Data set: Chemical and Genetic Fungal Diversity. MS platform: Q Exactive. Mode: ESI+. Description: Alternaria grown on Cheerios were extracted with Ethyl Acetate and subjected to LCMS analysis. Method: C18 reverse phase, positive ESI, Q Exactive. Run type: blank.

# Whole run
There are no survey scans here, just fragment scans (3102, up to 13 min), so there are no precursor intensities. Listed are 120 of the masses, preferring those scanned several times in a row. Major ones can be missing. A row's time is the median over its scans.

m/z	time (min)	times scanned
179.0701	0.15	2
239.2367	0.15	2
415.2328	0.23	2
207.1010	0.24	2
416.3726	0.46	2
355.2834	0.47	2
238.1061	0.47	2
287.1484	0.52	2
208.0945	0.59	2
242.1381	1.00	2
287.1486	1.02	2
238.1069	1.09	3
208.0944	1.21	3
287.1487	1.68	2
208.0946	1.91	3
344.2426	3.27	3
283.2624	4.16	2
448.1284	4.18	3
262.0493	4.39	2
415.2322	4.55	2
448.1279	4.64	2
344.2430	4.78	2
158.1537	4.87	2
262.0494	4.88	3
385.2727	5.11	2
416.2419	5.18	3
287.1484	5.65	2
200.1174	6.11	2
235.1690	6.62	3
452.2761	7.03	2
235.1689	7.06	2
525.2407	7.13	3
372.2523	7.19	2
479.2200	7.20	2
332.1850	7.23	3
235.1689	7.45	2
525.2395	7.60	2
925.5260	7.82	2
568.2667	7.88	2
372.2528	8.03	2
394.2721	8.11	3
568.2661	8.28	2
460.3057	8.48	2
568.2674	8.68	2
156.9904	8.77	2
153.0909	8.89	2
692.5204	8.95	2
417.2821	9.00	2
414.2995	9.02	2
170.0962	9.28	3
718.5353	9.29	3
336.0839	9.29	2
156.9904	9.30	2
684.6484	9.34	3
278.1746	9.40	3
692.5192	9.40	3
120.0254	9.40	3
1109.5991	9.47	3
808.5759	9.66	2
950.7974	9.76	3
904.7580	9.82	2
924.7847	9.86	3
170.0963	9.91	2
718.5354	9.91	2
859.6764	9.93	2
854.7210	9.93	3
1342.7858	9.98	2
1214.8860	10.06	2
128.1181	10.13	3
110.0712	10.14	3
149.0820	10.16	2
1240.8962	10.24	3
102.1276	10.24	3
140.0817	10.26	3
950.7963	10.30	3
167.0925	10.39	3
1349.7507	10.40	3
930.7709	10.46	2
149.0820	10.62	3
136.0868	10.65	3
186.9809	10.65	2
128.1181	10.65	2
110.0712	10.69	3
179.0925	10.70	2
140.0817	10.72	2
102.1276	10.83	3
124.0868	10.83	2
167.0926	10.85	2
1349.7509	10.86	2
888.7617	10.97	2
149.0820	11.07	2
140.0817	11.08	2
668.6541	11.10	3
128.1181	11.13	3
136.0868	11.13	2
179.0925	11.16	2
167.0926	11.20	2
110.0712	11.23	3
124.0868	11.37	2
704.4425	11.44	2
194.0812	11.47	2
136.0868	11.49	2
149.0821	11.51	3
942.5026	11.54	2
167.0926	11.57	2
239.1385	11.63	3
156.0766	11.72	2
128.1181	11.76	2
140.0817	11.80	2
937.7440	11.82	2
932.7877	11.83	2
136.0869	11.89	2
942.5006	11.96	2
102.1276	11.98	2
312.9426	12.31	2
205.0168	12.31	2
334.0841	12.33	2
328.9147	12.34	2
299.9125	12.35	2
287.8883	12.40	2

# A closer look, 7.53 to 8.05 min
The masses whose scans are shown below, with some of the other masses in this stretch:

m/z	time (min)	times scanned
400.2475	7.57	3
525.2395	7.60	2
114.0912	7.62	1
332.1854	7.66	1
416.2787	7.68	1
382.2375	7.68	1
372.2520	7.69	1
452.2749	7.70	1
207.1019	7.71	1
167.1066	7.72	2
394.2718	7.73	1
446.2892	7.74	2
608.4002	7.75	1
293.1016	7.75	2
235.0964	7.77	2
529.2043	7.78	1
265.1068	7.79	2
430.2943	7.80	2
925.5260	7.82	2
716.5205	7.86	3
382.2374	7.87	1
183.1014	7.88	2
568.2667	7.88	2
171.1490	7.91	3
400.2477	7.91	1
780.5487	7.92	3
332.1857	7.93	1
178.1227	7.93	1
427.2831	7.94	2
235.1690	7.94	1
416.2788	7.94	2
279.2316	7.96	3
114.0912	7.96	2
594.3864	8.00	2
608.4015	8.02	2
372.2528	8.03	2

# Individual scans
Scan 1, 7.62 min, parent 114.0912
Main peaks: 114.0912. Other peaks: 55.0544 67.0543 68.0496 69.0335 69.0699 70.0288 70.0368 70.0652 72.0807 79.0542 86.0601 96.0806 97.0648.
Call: Ion formula C6H12NO+; adduct and structure open.
Peak assignments:
55.0544 C4H7+
67.0543 C5H7+
68.0496 C4H6N+
69.0335 C4H5O+
69.0699 C5H9+
70.0288 C3H4NO+
70.0652 C4H8N+
72.0807 C4H10N+
79.0542 C6H7+
86.0601 C4H8NO+
96.0806 C6H10N+
97.0648 C6H9O+
114.0912 C6H12NO+ (precursor)

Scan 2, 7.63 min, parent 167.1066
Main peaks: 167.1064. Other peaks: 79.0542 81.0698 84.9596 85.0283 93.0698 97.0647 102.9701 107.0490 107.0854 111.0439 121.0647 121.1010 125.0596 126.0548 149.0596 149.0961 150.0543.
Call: Ion formula C10H15O2+; adduct and structure open.
Peak assignments:
79.0542 C6H7+
81.0698 C6H9+
85.0283 C4H5O2+
93.0698 C7H9+
97.0647 C6H9O+
107.0490 C7H7O+
107.0854 C8H11+
111.0439 C6H7O2+
121.0647 C8H9O+
121.1010 C9H13+
125.0596 C7H9O2+
149.0961 C10H13O+
167.1064 C10H15O2+ (precursor)

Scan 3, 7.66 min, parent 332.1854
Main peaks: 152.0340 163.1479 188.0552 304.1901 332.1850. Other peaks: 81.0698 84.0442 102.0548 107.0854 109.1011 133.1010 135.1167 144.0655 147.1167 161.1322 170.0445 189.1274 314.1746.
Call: Ion formula C19H26NO4+; adduct and structure open.
Peak assignments:
81.0698 C6H9+
84.0442 C4H6NO+
102.0548 C4H8NO2+
107.0854 C8H11+
109.1011 C8H13+
133.1010 C10H13+
135.1167 C10H15+
144.0655 C6H10NO3+
147.1167 C11H15+
152.0340 C7H6NO3+
161.1322 C12H17+
163.1479 C12H19+
170.0445 C7H8NO4+
189.1274 C13H17O+
304.1901 C18H26NO3+
314.1746 C19H24NO3+
332.1850 C19H26NO4+ (precursor)

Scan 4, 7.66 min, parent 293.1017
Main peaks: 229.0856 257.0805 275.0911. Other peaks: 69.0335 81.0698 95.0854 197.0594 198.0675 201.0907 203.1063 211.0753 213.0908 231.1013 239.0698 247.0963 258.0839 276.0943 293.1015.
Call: Neutral formula C15H16O6 ([M+H]+); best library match Altenuene, SMILES O(C)c1cc(O)c2c(c1)C1=CC(O)C(O)CC1(C)OC2=O. Belongs to Organoheterocyclic compounds / Benzopyrans.
Peak assignments:
69.0335 C4H5O+
197.0594 C13H9O2+
201.0907 C13H13O2+
203.1063 C13H15O2+
211.0753 C14H11O2+
213.0908 C14H13O2+
229.0856 C14H13O3+
231.1013 C14H15O3+
239.0698 C15H11O3+
257.0805 C15H13O4+
275.0911 C15H15O5+
293.1015 C15H17O6+ (precursor)

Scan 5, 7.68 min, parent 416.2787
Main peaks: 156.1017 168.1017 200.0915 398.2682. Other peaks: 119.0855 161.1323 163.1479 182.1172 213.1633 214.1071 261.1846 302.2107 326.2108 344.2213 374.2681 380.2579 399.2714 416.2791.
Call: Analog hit: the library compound | CCC(C)c1c(O)c(C(=O)C2C3C(C)CC(C)CC3C=CC2C2(C)OC2C)c(O)n1C | [M+H]+ | delta -14.0157 | -CH2. So [M+H]+ of C25H37NO4. Likely change: one CH2 fewer (demethylated form or lower homolog). The link is tentative.
Peak assignments:
119.0855 C9H11+
156.1017 C8H14NO2+
161.1323 C12H17+
163.1479 C12H19+
168.1017 C9H14NO2+
182.1172 C10H16NO2+
200.0915 C9H14NO4+
213.1633 C16H21+
214.1071 C10H16NO4+
261.1846 C17H25O2+
302.2107 C19H28NO2+
326.2108 C21H28NO2+
344.2213 C21H30NO3+
374.2681 C23H36NO3+
380.2579 C25H34NO2+
398.2682 C25H36NO3+
416.2791 C25H38NO4+ (precursor)

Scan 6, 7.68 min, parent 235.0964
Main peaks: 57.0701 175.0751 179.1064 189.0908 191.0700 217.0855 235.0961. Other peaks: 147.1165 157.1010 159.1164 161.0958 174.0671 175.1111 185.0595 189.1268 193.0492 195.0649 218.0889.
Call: Likely formula C13H14O4 ([M+H]+, ion C13H15O4+).
Peak assignments:
57.0701 C4H9+
147.1165 C11H15+
157.1010 C12H13+
161.0958 C11H13O+
174.0671 C11H10O2+•
175.0751 C11H11O2+
179.1064 C11H15O2+
185.0595 C12H9O2+
189.0908 C12H13O2+
191.0700 C11H11O3+
193.0492 C10H9O4+
195.0649 C10H11O4+
217.0855 C13H13O3+
235.0961 C13H15O4+ (precursor)

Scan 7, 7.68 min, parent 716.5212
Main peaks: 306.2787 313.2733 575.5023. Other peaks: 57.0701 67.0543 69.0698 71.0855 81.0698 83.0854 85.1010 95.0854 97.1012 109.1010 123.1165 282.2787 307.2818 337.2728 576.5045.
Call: Lipid PE 34:2 (C39H74NO8P, [M+H]+); chains and positions are not fixed.
Peak assignments:
57.0701 C4H9+
67.0543 C5H7+
71.0855 C5H11+
81.0698 C6H9+
83.0854 C6H11+
85.1010 C6H13+
95.0854 C7H11+
109.1010 C8H13+
282.2787 C18H36NO+
306.2787 C20H36NO+
313.2733 C19H37O3+
575.5023 C37H67O4+

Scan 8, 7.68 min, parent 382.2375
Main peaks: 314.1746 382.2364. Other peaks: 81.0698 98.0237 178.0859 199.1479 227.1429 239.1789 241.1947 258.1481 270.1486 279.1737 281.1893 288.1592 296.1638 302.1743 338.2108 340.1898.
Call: Ion formula C24H32NO3+; adduct and structure open.
Peak assignments:
81.0698 C6H9+
98.0237 C4H4NO2+
178.0859 C10H12NO2+
199.1479 C15H19+
227.1429 C16H19O+
239.1789 C18H23+
241.1947 C18H25+
258.1481 C16H20NO2+
270.1486 C17H20NO2+
279.1737 C20H23O+
281.1893 C20H25O+
288.1592 C17H22NO3+
296.1638 C19H22NO2+
302.1743 C18H24NO3+
314.1746 C19H24NO3+
338.2108 C22H28NO2+
340.1898 C21H26NO3+
382.2364 C24H32NO3+ (precursor)

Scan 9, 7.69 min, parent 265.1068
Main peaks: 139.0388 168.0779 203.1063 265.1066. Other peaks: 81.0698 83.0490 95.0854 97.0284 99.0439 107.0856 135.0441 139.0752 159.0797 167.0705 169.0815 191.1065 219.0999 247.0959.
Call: Ion formula C14H17O5+; adduct and structure open.
Peak assignments:
81.0698 C6H9+
83.0490 C5H7O+
95.0854 C7H11+
97.0284 C5H5O2+
99.0439 C5H7O2+
107.0856 C8H11+
135.0441 C8H7O2+
139.0388 C7H7O3+
139.0752 C8H11O2+
159.0797 C11H11O+
167.0705 C9H11O3+
168.0779 C9H12O3+•
191.1065 C12H15O2+
203.1063 C13H15O2+
247.0959 C14H15O4+
265.1066 C14H17O5+ (precursor)

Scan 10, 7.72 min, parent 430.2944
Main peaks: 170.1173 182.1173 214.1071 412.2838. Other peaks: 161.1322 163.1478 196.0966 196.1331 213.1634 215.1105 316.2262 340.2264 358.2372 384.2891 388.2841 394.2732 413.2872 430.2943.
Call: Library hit: CCC(C)c1c(O)c(C(=O)C2C3C(C)CC(C)CC3C=CC2C2(C)OC2C)c(O)n1C; C26H39NO4; [M+H]+.
Peak assignments:
161.1322 C12H17+
163.1478 C12H19+
170.1173 C9H16NO2+ (piece *c1c(O)c(C(C)CC)n(C)c1O)
182.1173 C10H16NO2+
196.0966 C10H14NO3+ (piece *C(=O)c1c(O)c(C(C)CC)n(C)c1O)
196.1331 C11H18NO2+
213.1634 C16H21+
214.1071 C10H16NO4+
316.2262 C20H30NO2+
340.2264 C22H30NO2+
358.2372 C22H32NO3+ (piece *C1C=CC2CC(C)CC(C)C2C1C(=O)c1c(O)c(C(C)CC)n(C)c1O)
384.2891 C25H38NO2+
388.2841 C24H38NO3+
394.2732 C26H36NO2+
412.2838 C26H38NO3+
430.2943 C26H40NO4+ (precursor)

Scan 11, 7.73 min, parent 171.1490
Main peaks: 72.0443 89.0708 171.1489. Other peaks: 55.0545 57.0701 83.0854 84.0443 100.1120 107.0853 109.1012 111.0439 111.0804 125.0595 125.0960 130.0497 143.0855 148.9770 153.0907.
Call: Likely formula C9H18N2O ([M+H]+, ion C9H19N2O+).
Candidates for C9H18N2O [M+H]+, with the chance of each:
3-Cyclohexyl-1,1-dimethylurea, CN(C)C(=O)NC1CCCCC1, p=0.14
something else, p=0.86
Peak assignments:
55.0545 C4H7+
72.0443 C3H6NO+
83.0854 C6H11+
84.0443 C4H6NO+
89.0708 C3H9N2O+
100.1120 C6H14N+
107.0853 C8H11+
109.1012 C8H13+
111.0804 C7H11O+
125.0960 C8H13O+
171.1489 C9H19N2O+ (precursor)

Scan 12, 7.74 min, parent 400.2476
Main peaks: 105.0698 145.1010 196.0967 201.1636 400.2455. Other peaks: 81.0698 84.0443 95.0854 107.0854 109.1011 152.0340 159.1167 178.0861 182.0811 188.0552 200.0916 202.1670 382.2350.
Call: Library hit: Altersetin; C24H33NO4; [M+H]+; CC=CC=CC1C=CC2CC(C)CCC2C1(C)C(O)=C1C(=O)C(C(C)O)N=C1O. Alternative with the same formula: CC=CC=CC1C=CC2CC(C)CCC2C1(C)C(=O)c1c(O)[nH]c(C(C)O)c1O. Class: Organoheterocyclic compounds / Pyrrolines.
Peak assignments:
81.0698 C6H9+
84.0443 C4H6NO+
95.0854 C7H11+
105.0698 C8H9+
107.0854 C8H11+
109.1011 C8H13+
145.1010 C11H13+
152.0340 C7H6NO3+
159.1167 C12H15+
178.0861 C10H12NO2+
182.0811 C9H12NO3+
196.0967 C10H14NO3+
201.1636 C15H21+
400.2455 C24H34NO4+ (precursor)

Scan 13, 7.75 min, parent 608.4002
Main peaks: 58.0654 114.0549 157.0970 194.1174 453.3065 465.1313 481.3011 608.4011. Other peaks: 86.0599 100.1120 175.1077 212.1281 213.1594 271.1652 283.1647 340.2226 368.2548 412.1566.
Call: Likely formula C31H53N5O7 ([M+H]+, ion C31H54N5O7+). Class: Peptidomimetics.
Candidates for C31H53N5O7 [M+H]+, with the chance of each:
CCC(C)C1NC(=O)C2CCCN2C(=O)C(C(C)CC)OC(=O)CCNC(=O)C(C)N(C)C(=O)C(C(C)CC)N(C)C1=O, p=0.07
CCC(C)C1N=C(O)C2CCCN2C(=O)C(CC(C)C)OC(=O)CCN=C(O)C(C)N(C)C(=O)C(C(C)CC)N(C)C1=O, p=0.06
something else, p=0.87
Peak assignments:
58.0654 C3H8N+
86.0599 C4H8NO+
100.1120 C6H14N+
114.0549 C5H8NO2+
157.0970 C7H13N2O2+
175.1077 C7H15N2O3+
194.1174 C11H16NO2+
212.1281 C11H18NO3+
213.1594 C11H21N2O2+
271.1652 C13H23N2O4+
283.1647 C14H23N2O4+
340.2226 C17H30N3O4+
368.2548 C19H34N3O4+
453.3065 C23H41N4O5+
481.3011 C24H41N4O6+
608.4011 C31H54N5O7+ (precursor)

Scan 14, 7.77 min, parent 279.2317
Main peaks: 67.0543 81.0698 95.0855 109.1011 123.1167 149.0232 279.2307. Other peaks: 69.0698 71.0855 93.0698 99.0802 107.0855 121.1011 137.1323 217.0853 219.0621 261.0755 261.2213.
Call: Ion formula C18H31O2+; adduct and structure open.
Peak assignments:
67.0543 C5H7+
69.0698 C5H9+
71.0855 C5H11+
81.0698 C6H9+
93.0698 C7H9+
95.0855 C7H11+
99.0802 C6H11O+
107.0855 C8H11+
109.1011 C8H13+
121.1011 C9H13+
123.1167 C9H15+
137.1323 C10H17+
261.2213 C18H29O+
279.2307 C18H31O2+ (precursor)

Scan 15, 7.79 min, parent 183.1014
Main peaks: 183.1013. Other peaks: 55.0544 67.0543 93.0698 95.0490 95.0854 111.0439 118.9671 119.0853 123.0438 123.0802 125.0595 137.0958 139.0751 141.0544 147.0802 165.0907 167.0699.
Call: Ion formula C10H15O3+; adduct and structure open.
Peak assignments:
55.0544 C4H7+
67.0543 C5H7+
93.0698 C7H9+
95.0490 C6H7O+
95.0854 C7H11+
111.0439 C6H7O2+
119.0853 C9H11+
123.0438 C7H7O2+
123.0802 C8H11O+
125.0595 C7H9O2+
137.0958 C9H13O+
139.0751 C8H11O2+
141.0544 C7H9O3+
147.0802 C10H11O+
165.0907 C10H13O2+
167.0699 C9H11O3+
183.1013 C10H15O3+ (precursor)

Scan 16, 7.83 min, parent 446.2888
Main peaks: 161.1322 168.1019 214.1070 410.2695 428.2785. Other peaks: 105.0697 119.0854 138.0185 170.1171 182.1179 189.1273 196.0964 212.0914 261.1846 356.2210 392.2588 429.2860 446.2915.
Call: Likely formula C26H39NO5 ([M+H]+, ion C26H40NO5+).
Peak assignments:
105.0697 C8H9+
119.0854 C9H11+
138.0185 C6H4NO3+
161.1322 C12H17+
168.1019 C9H14NO2+
170.1171 C9H16NO2+
182.1179 C10H16NO2+
189.1273 C13H17O+
196.0964 C10H14NO3+
212.0914 C10H14NO4+
214.1070 C10H16NO4+
261.1846 C17H25O2+
356.2210 C22H30NO3+
392.2588 C26H34NO2+
410.2695 C26H36NO3+
428.2785 C26H38NO4+
429.2860 C26H39NO4+•
446.2915 C26H40NO5+ (precursor)

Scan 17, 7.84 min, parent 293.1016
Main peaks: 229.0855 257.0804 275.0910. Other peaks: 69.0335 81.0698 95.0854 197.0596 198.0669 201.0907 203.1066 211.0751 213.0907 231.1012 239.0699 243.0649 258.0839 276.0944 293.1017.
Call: Neutral formula C15H16O6 ([M+H]+); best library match Altenuene, SMILES COc1cc(O)c2c(c1)C1=CC(O)C(O)CC1(C)OC2=O. (Organoheterocyclic compounds > Benzopyrans).
Peak assignments:
69.0335 C4H5O+
197.0596 C13H9O2+
201.0907 C13H13O2+
203.1066 C13H15O2+
211.0751 C14H11O2+
213.0907 C14H13O2+
229.0855 C14H13O3+
231.1012 C14H15O3+
239.0699 C15H11O3+
257.0804 C15H13O4+
275.0910 C15H15O5+
293.1017 C15H17O6+ (precursor)

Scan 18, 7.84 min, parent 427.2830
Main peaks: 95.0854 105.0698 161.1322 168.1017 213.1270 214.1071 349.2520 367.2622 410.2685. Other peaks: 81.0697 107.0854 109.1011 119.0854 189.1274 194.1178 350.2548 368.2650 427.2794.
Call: Ion formula C27H39O4+; adduct and structure open.
Peak assignments:
81.0697 C6H9+
95.0854 C7H11+
105.0698 C8H9+
107.0854 C8H11+
109.1011 C8H13+
119.0854 C9H11+
161.1322 C12H17+
189.1274 C13H17O+
213.1270 C15H17O+
349.2520 C25H33O+
367.2622 C25H35O2+
427.2794 C27H39O4+ (precursor)

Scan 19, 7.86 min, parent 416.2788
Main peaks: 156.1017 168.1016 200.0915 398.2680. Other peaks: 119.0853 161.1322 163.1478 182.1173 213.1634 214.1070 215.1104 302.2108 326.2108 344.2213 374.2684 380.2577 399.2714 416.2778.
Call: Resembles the [M+H]+ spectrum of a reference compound (CCC(C)c1c(O)c(C(=O)C2C3C(C)CC(C)CC3C=CC2C2(C)OC2C)c(O)n1C, m/z 430.2952); the precursor differs by -CH2. Formula C25H37NO4, [M+H]+. Suggests one CH2 fewer (demethylated form or lower homolog). The scaffold is a hypothesis.
Peak assignments:
119.0853 C9H11+
156.1017 C8H14NO2+
161.1322 C12H17+
163.1478 C12H19+
168.1016 C9H14NO2+
182.1173 C10H16NO2+
200.0915 C9H14NO4+
213.1634 C16H21+
214.1070 C10H16NO4+
302.2108 C19H28NO2+
326.2108 C21H28NO2+
344.2213 C21H30NO3+
374.2684 C23H36NO3+
380.2577 C25H34NO2+
398.2680 C25H36NO3+
416.2778 C25H38NO4+ (precursor)

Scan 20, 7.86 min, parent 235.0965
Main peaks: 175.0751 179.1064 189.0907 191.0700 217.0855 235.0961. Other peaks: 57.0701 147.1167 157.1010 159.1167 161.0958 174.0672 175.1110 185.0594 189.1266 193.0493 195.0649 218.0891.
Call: Likely formula C13H14O4 ([M+H]+, ion C13H15O4+).
Peak assignments:
57.0701 C4H9+
147.1167 C11H15+
157.1010 C12H13+
161.0958 C11H13O+
174.0672 C11H10O2+•
175.0751 C11H11O2+
179.1064 C11H15O2+
185.0594 C12H9O2+
189.0907 C12H13O2+
191.0700 C11H11O3+
193.0493 C10H9O4+
195.0649 C10H11O4+
217.0855 C13H13O3+
235.0961 C13H15O4+ (precursor)

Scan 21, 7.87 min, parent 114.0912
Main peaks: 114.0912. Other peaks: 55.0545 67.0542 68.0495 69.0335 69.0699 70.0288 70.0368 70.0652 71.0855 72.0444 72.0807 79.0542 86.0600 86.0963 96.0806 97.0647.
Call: Ion formula C6H12NO+; adduct and structure open.
Peak assignments:
55.0545 C4H7+
67.0542 C5H7+
68.0495 C4H6N+
69.0335 C4H5O+
69.0699 C5H9+
70.0288 C3H4NO+
70.0652 C4H8N+
71.0855 C5H11+
72.0444 C3H6NO+
72.0807 C4H10N+
79.0542 C6H7+
86.0600 C4H8NO+
86.0963 C5H12N+
96.0806 C6H10N+
97.0647 C6H9O+
114.0912 C6H12NO+ (precursor)

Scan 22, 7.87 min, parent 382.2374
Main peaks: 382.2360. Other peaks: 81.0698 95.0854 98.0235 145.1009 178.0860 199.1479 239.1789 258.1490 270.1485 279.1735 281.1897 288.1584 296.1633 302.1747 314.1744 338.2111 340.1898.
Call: Ion formula C24H32NO3+; adduct and structure open.
Peak assignments:
81.0698 C6H9+
95.0854 C7H11+
98.0235 C4H4NO2+
145.1009 C11H13+
178.0860 C10H12NO2+
199.1479 C15H19+
239.1789 C18H23+
258.1490 C16H20NO2+
270.1485 C17H20NO2+
279.1735 C20H23O+
281.1897 C20H25O+
288.1584 C17H22NO3+
296.1633 C19H22NO2+
302.1747 C18H24NO3+
314.1744 C19H24NO3+
338.2111 C22H28NO2+
340.1898 C21H26NO3+
382.2360 C24H32NO3+ (precursor)

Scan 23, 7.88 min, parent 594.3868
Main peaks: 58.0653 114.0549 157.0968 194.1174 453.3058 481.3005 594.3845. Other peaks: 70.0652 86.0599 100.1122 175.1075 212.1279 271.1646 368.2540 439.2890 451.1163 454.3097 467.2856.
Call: Level 3: C30H51N5O7 | [M+H]+ | Destruxin B or isomer | CCC(C)C1NC(=O)C2CCCN2C(=O)C(CC(C)C)OC(=O)CCNC(=O)C(C)N(C)C(=O)C(C(C)C)N(C)C1=O. Belongs to Organic acids and derivatives / Peptidomimetics.
Peak assignments:
58.0653 C3H8N+
70.0652 C4H8N+
86.0599 C4H8NO+
114.0549 C5H8NO2+
157.0968 C7H13N2O2+
175.1075 C7H15N2O3+
194.1174 C11H16NO2+
212.1279 C11H18NO3+
271.1646 C13H23N2O4+
368.2540 C19H34N3O4+
453.3058 C23H41N4O5+
481.3005 C24H41N4O6+
594.3845 C30H52N5O7+ (precursor)

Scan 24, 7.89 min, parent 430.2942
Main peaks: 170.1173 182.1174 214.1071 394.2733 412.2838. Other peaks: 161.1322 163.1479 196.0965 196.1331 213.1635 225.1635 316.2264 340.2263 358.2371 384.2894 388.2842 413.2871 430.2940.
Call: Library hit: CCC(C)c1c(O)c(C(=O)C2C3C(C)CC(C)CC3C=CC2C2(C)OC2C)c(O)n1C; C26H39NO4; [M+H]+.
Peak assignments:
161.1322 C12H17+
163.1479 C12H19+
170.1173 C9H16NO2+ (piece *c1c(O)c(C(C)CC)n(C)c1O)
182.1174 C10H16NO2+
196.0965 C10H14NO3+ (piece *C(=O)c1c(O)c(C(C)CC)n(C)c1O)
196.1331 C11H18NO2+
213.1635 C16H21+
214.1071 C10H16NO4+
225.1635 C17H21+
316.2264 C20H30NO2+
340.2263 C22H30NO2+
358.2371 C22H32NO3+ (piece *C1C=CC2CC(C)CC(C)C2C1C(=O)c1c(O)c(C(C)CC)n(C)c1O)
384.2894 C25H38NO2+
388.2842 C24H38NO3+
394.2733 C26H36NO2+
412.2838 C26H38NO3+
430.2940 C26H40NO4+ (precursor)

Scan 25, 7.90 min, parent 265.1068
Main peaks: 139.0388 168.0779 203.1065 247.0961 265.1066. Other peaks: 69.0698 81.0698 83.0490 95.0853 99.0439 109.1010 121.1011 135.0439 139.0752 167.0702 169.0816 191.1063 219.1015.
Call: Ion formula C14H17O5+; adduct and structure open.
Peak assignments:
69.0698 C5H9+
81.0698 C6H9+
83.0490 C5H7O+
95.0853 C7H11+
99.0439 C5H7O2+
109.1010 C8H13+
121.1011 C9H13+
135.0439 C8H7O2+
139.0388 C7H7O3+
139.0752 C8H11O2+
167.0702 C9H11O3+
168.0779 C9H12O3+•
191.1063 C12H15O2+
203.1065 C13H15O2+
219.1015 C13H15O3+
247.0961 C14H15O4+
265.1066 C14H17O5+ (precursor)

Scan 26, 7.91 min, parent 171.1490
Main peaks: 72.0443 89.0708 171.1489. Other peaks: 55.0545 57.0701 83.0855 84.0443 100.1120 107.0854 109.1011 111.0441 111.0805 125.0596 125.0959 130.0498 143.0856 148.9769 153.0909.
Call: Likely formula C9H18N2O ([M+H]+, ion C9H19N2O+).
Candidates for C9H18N2O [M+H]+, with the chance of each:
3-Cyclohexyl-1,1-dimethylurea, CN(C)C(=O)NC1CCCCC1, p=0.14
something else, p=0.86
Peak assignments:
55.0545 C4H7+
72.0443 C3H6NO+
83.0855 C6H11+
84.0443 C4H6NO+
89.0708 C3H9N2O+
100.1120 C6H14N+
107.0854 C8H11+
109.1011 C8H13+
111.0805 C7H11O+
125.0959 C8H13O+
171.1489 C9H19N2O+ (precursor)

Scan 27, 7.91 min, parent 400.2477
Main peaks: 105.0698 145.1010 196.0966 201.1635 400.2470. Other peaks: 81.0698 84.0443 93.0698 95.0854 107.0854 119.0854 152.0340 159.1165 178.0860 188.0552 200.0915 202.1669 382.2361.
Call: [M+H]+ of C24H33NO4. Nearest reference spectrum Altersetin, CC=CC=CC1C=CC2CC(C)CCC2C1(C)C(O)=C1C(=O)C(C(C)O)N=C1O; the fit is partial, so an isomer is as likely. The spectrum does not separate it from CC=CC=CC1C=CC2CC(C)CCC2C1(C)C(=O)c1c(O)[nH]c(C(C)O)c1O. Belongs to Pyrrolines.
Peak assignments:
81.0698 C6H9+
84.0443 C4H6NO+
93.0698 C7H9+
95.0854 C7H11+
105.0698 C8H9+
107.0854 C8H11+
119.0854 C9H11+
145.1010 C11H13+
152.0340 C7H6NO3+
159.1165 C12H15+
178.0860 C10H12NO2+
196.0966 C10H14NO3+
201.1635 C15H21+
382.2361 C24H32NO3+
400.2470 C24H34NO4+ (precursor)

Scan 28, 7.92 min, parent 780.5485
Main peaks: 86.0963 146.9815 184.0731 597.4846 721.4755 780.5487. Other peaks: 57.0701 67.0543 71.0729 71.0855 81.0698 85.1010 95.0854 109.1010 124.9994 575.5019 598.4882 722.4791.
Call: Likely formula C42H80NO8P ([M+Na]+, ion C42H80NNaO8P+). Class: Glycerophospholipids.
Peak assignments:
57.0701 C4H9+
67.0543 C5H7+
71.0855 C5H11+
81.0698 C6H9+
86.0963 C5H12N+
95.0854 C7H11+
109.1010 C8H13+
146.9815 C2H5NaO4P+
721.4755 C39H71NaO8P+
780.5487 C42H80NNaO8P+ (precursor)

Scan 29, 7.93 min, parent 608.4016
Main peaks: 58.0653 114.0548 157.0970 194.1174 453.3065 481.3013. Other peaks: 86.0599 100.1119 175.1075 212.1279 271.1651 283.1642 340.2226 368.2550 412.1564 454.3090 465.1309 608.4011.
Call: Likely formula C31H53N5O7 ([M+H]+, ion C31H54N5O7+). Class: Peptidomimetics.
Candidates for C31H53N5O7 [M+H]+, with the chance of each:
CCC(C)C1NC(=O)C2CCCN2C(=O)C(C(C)CC)OC(=O)CCNC(=O)C(C)N(C)C(=O)C(C(C)CC)N(C)C1=O, p=0.07
CCC(C)C1N=C(O)C2CCCN2C(=O)C(CC(C)C)OC(=O)CCN=C(O)C(C)N(C)C(=O)C(C(C)CC)N(C)C1=O, p=0.06
something else, p=0.87
Peak assignments:
58.0653 C3H8N+
86.0599 C4H8NO+
100.1119 C6H14N+
114.0548 C5H8NO2+
157.0970 C7H13N2O2+
175.1075 C7H15N2O3+
194.1174 C11H16NO2+
212.1279 C11H18NO3+
271.1651 C13H23N2O4+
283.1642 C14H23N2O4+
340.2226 C17H30N3O4+
453.3065 C23H41N4O5+
481.3013 C24H41N4O6+
608.4011 C31H54N5O7+ (precursor)

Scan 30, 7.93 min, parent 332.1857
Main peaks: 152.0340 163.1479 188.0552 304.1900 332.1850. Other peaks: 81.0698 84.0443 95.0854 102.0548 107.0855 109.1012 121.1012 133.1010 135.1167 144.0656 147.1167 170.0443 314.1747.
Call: Ion formula C19H26NO4+; adduct and structure open.
Peak assignments:
81.0698 C6H9+
84.0443 C4H6NO+
95.0854 C7H11+
102.0548 C4H8NO2+
107.0855 C8H11+
109.1012 C8H13+
121.1012 C9H13+
133.1010 C10H13+
135.1167 C10H15+
144.0656 C6H10NO3+
147.1167 C11H15+
152.0340 C7H6NO3+
163.1479 C12H19+
170.0443 C7H8NO4+
304.1900 C18H26NO3+
314.1747 C19H24NO3+
332.1850 C19H26NO4+ (precursor)

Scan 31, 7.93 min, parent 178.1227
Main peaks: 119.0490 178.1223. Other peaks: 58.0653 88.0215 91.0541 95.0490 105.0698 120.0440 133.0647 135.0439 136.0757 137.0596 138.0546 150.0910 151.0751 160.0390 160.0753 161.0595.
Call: Ion formula C11H16NO+; adduct and structure open.
Candidates for C11H16NO [M]+, with the chance of each:
(2-formylphenyl)methyl-trimethylazanium, C[N+](C)(C)Cc1ccccc1C=O, p=0.25
trimethyl(phenacyl)azanium, C[N+](C)(C)CC(=O)c1ccccc1, p=0.04
(3-formylphenyl)methyl-trimethylazanium, C[N+](C)(C)Cc1cccc(C=O)c1, p=0.03
something else, p=0.68
Peak assignments:
58.0653 C3H8N+
91.0541 C7H7+
95.0490 C6H7O+
105.0698 C8H9+
119.0490 C8H7O+
120.0440 C7H6NO+
133.0647 C9H9O+
136.0757 C8H10NO+
150.0910 C9H12NO+
178.1223 C11H16NO+ (precursor)

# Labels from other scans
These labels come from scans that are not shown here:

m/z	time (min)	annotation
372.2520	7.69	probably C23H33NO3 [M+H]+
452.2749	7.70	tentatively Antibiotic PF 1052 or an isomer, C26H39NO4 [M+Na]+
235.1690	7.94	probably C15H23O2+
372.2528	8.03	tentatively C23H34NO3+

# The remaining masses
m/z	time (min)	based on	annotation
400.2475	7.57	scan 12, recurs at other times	putatively Altersetin or an isomer, C24H33NO4 [M+H]+ (perhaps background, or a peak's tail)
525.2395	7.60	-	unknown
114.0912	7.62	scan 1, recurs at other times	C6H12NO+ (perhaps background, or a peak's tail)
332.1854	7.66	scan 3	C19H26NO4+
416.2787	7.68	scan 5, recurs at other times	probably C25H37NO4 [M+H]+ (perhaps background, or a peak's tail)
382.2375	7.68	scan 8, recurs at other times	C24H32NO3+ (perhaps background, or a peak's tail)
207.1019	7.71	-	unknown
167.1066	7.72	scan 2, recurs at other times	C10H15O2+ (perhaps background, or a peak's tail)
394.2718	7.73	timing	probably [M+H-2H2O]+ of the molecule that gives 452.2749 (tentatively Antibiotic PF 1052 or an isomer)
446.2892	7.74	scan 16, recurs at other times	probably C26H39NO5 [M+H]+ (perhaps background, or a peak's tail)
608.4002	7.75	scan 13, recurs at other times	probably C31H53N5O7 [M+H]+ (perhaps background, or a peak's tail)
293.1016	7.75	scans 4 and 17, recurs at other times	putatively Altenuene, C15H16O6 [M+H]+ (perhaps background, or a peak's tail)
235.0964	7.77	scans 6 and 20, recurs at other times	probably C13H14O4 [M+H]+ (perhaps background, or a peak's tail)
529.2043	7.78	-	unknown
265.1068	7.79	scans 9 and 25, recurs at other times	C14H17O5+ (perhaps background, or a peak's tail)
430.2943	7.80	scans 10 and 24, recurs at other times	putatively CCC(C)c1c(O)c(C(=O)C2C3C(C)CC(C)CC3C=CC2C2(C)OC2C)c(O)n1C, C26H39NO4 [M+H]+ (perhaps background, or a peak's tail)
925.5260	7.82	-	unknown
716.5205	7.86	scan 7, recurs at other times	PE 34:2, C39H74NO8P [M+H]+ (perhaps background, or a peak's tail)
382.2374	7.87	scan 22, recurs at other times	C24H32NO3+ (perhaps background, or a peak's tail)
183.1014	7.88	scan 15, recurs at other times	C10H15O3+ (perhaps background, or a peak's tail)
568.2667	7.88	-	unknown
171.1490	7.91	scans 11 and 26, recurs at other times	probably C9H18N2O [M+H]+ (perhaps background, or a peak's tail)
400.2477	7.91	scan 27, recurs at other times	tentatively Altersetin or an isomer, C24H33NO4 [M+H]+ (perhaps background, or a peak's tail)
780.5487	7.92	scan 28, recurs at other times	probably C42H80NO8P [M+Na]+ (perhaps background, or a peak's tail)
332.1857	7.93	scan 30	C19H26NO4+
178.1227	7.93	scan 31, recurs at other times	C11H16NO+ (perhaps background, or a peak's tail)
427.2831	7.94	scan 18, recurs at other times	C27H39O4+ (perhaps background, or a peak's tail)
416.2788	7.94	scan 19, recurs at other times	probably C25H37NO4 [M+H]+ (perhaps background, or a peak's tail)
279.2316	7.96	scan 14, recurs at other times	C18H31O2+ (perhaps background, or a peak's tail)
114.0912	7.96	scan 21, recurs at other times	C6H12NO+ (perhaps background, or a peak's tail)
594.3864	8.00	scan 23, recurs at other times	tentatively Destruxin B or an isomer, C30H51N5O7 [M+H]+ (perhaps background, or a peak's tail)
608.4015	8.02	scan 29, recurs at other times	probably C31H53N5O7 [M+H]+ (perhaps background, or a peak's tail)

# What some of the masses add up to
- At 7.70 min, 2 masses probably come from one molecule, tentatively Antibiotic PF 1052 or an isomer (C26H39NO4): 452.2749 [M+Na]+ and 394.2718 [M+H-2H2O]+.